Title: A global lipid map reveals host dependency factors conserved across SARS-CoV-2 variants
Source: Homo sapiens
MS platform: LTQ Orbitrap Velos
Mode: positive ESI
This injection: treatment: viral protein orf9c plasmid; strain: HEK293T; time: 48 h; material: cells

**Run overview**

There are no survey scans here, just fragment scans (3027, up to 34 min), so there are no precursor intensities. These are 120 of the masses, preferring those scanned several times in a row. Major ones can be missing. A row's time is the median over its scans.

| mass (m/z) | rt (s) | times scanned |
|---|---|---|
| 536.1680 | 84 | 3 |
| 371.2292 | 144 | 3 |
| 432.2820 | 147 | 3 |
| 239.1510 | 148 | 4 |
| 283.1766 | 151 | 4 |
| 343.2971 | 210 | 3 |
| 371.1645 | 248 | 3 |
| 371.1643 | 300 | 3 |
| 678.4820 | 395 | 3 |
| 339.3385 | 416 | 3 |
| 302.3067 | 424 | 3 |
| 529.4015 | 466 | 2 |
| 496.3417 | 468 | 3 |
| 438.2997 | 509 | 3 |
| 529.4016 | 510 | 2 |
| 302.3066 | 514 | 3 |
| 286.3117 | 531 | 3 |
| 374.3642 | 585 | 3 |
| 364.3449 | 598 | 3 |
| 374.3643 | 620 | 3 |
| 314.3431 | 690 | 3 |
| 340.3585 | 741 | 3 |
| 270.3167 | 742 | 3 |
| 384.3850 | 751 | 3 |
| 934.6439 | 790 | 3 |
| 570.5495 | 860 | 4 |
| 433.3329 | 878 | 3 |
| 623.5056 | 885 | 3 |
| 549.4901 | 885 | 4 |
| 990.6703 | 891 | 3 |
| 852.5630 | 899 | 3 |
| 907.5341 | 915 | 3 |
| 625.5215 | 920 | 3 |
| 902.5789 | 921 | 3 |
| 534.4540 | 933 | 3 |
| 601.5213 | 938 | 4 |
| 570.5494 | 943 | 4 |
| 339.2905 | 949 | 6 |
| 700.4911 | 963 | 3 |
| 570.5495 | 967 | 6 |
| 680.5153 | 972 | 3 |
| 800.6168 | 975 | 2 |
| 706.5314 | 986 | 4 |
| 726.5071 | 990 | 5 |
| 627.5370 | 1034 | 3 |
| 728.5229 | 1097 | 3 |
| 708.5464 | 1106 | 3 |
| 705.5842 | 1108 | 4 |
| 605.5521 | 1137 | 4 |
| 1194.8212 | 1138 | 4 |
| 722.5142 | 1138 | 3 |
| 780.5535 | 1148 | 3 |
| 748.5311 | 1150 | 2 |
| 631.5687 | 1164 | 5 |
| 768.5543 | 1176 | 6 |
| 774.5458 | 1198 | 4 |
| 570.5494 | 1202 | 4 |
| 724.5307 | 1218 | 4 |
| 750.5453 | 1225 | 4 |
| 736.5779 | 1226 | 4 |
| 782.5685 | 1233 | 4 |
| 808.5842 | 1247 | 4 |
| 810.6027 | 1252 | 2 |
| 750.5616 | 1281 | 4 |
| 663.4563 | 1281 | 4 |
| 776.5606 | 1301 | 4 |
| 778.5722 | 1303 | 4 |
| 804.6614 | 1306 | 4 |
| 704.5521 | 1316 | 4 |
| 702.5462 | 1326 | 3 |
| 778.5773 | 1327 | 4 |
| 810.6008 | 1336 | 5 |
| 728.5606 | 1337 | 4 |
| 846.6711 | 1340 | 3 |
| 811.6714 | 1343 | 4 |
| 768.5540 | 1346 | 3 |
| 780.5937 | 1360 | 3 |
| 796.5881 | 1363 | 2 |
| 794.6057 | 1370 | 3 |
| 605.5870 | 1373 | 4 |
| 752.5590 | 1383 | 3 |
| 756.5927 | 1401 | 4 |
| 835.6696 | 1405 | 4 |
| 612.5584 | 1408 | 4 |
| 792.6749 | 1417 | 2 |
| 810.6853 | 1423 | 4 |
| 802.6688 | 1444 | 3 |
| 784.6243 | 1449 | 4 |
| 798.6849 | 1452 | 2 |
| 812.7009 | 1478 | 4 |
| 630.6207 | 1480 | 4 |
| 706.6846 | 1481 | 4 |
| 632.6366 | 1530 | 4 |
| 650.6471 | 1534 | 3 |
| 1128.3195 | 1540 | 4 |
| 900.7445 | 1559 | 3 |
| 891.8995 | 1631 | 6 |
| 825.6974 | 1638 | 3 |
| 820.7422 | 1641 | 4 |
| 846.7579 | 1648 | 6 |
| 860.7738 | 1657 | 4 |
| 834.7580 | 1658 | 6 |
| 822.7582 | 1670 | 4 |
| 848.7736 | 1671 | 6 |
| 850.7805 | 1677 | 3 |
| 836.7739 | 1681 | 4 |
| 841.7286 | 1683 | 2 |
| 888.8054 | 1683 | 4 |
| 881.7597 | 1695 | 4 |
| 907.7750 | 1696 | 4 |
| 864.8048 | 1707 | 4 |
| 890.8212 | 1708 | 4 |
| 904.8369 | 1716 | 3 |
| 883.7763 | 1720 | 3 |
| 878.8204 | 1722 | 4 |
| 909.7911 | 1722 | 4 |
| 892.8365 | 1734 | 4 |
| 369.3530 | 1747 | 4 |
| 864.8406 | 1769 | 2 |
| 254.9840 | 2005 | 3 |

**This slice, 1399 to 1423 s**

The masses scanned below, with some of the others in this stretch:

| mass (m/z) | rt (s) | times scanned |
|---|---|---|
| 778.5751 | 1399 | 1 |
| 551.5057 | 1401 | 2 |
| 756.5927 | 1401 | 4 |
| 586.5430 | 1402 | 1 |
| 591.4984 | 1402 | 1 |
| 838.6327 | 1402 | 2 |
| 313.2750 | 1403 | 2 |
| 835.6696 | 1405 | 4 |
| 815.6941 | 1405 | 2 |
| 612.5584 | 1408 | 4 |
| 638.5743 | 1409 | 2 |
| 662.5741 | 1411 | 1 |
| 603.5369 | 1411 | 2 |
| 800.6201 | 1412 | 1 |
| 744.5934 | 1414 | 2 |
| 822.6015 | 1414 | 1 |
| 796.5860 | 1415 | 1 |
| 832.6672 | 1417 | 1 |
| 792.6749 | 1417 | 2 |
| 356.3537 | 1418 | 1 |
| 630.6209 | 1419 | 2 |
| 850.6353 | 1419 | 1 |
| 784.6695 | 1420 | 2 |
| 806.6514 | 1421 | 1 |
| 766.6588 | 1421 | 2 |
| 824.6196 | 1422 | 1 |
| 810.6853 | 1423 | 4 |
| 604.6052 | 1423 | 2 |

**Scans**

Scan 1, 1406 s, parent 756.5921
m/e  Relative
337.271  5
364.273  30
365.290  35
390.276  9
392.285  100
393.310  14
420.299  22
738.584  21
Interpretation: Best ion formula, uncertain: C43H83NO7P+.
Peak formulas, by exact mass:
- 738.584 C43H81NO6P+ (H2O lost)

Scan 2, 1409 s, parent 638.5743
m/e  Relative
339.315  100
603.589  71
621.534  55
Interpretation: Ion formula C39H76NO5+; adduct and structure open. A better scan would help confirm this.

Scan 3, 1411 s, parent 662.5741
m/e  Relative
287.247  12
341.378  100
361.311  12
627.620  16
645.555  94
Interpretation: Best ion formula, uncertain: C41H76NO5+.

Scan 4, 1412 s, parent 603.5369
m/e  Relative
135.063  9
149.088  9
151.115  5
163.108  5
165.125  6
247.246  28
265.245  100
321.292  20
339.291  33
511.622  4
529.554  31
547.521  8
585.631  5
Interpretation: Best ion formula, uncertain: C39H71O4+. Much of the strong signal is not assigned to this ion.

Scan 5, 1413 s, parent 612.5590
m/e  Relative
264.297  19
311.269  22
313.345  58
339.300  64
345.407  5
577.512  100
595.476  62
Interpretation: Best ion formula, uncertain: C37H74NO5+.

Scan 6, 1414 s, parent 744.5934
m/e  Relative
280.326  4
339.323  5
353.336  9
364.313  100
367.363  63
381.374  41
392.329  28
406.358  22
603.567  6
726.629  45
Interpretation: Best ion formula, uncertain: C42H83NO7P+.
Peak formulas, by exact mass:
- 381.374 C25H49O2+
- 392.329 C21H47NO3P+

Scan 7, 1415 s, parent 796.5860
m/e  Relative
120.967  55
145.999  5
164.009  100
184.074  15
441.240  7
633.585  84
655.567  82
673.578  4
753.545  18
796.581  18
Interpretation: Best ion formula, uncertain: C43H84NNaO8P+.
Peak formulas, by exact mass:
- 145.999 C2H6NNaO3P+
- 164.009 C2H8NNaO4P+
- 441.240 C21H39NaO6P+
- 633.585 C41H77O4+ (C2H7NNaO4P lost)
- 655.567 C41H76NaO4+ (C2H8NO4P lost)
- 673.578 C41H78NaO5+ (C2H6NO3P lost)
- 753.545 C41H79NaO8P+ (C2H5N lost)
- 796.581 C43H84NNaO8P+ (precursor)

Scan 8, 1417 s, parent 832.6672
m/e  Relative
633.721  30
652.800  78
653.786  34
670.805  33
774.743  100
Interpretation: Best ion formula, uncertain: C48H91NNaO8+. Another ion of the same compound would help confirm this.

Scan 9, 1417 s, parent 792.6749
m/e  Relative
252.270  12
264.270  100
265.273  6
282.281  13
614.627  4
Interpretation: Likely the lipid HexCer 42:2;O2 (C48H91NO8, [M+H-H2O]+).
Peak formulas, by exact mass:
- 252.270 C17H34N+
- 264.270 C18H34N+
- 282.281 C18H36NO+
- 614.627 C42H80NO+ (C6H10O6 lost)

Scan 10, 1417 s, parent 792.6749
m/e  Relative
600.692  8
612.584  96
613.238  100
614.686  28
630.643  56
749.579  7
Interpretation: Ion formula C48H90NO7+; adduct and structure open. A better scan would help confirm this.

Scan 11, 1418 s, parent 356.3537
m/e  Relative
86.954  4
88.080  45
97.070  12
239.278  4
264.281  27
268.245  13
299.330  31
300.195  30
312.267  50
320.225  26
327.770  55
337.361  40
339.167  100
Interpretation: Ion formula C22H46NO2+; adduct and structure open. Much of the strong signal is not assigned to this ion.

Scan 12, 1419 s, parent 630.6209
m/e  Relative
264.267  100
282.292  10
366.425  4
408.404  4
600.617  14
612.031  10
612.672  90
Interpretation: Best ion formula, uncertain: C42H80NO2+.

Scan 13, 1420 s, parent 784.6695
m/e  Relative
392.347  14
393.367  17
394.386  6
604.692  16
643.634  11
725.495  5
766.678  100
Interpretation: Best ion formula, uncertain: C46H90NO8+. A better scan would help confirm this. Much of the strong signal is not assigned to this ion.

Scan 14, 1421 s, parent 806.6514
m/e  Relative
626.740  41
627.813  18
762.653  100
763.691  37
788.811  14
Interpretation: Ion formula C46H89NNaO8+; adduct and structure open. Another ion of the same compound would help confirm this.

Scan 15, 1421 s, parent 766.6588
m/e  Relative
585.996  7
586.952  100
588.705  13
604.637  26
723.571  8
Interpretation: Ion formula C46H88NO7+; adduct and structure open. A better scan would help confirm this. Much of the strong signal is not assigned to this ion.

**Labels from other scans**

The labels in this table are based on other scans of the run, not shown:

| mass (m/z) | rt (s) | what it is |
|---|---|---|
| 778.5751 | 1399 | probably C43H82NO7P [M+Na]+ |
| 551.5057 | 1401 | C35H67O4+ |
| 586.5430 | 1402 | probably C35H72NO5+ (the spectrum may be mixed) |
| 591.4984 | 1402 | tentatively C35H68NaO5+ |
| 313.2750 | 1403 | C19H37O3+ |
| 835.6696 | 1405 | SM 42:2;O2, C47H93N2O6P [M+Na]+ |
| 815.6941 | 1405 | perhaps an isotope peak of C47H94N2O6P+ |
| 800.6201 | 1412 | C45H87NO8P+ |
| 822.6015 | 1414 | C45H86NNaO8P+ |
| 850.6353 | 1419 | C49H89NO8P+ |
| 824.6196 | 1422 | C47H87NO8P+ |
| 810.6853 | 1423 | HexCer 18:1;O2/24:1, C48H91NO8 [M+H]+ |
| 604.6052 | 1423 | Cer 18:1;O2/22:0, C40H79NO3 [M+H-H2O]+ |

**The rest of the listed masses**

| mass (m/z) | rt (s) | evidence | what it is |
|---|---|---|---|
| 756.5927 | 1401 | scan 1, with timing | probably [M+H]+ of the molecule that gives 778.5751 (C43H82NO7P) |
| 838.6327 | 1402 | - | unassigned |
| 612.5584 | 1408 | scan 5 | tentatively C37H74NO5+ |
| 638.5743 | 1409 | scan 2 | probably C39H76NO5+ |
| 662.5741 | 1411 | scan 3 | tentatively C41H76NO5+ |
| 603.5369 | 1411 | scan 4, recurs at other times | tentatively C39H71O4+ (the spectrum may be mixed) (perhaps background, or a peak's tail) |
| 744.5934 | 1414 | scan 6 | tentatively C42H83NO7P+ |
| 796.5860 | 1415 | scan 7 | tentatively C43H84NNaO8P+ |
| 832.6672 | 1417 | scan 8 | tentatively C48H91NNaO8+ |
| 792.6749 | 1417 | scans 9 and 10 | likely HexCer 42:2;O2, C48H91NO8 [M+H-H2O]+ |
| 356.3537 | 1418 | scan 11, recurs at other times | probably C22H46NO2+ (the spectrum may be mixed) (perhaps background, or a peak's tail) |
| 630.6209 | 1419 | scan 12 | tentatively C42H80NO2+ |
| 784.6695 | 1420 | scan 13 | tentatively C46H90NO8+ (the spectrum may be mixed) |
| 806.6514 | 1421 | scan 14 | probably C46H89NNaO8+ |
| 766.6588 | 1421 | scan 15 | probably C46H88NO7+ (the spectrum may be mixed) |

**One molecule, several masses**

- At 1399 s, 2 masses probably come from one molecule, C43H82NO7P: 778.5751 [M+Na]+ and 756.5927 [M+H]+.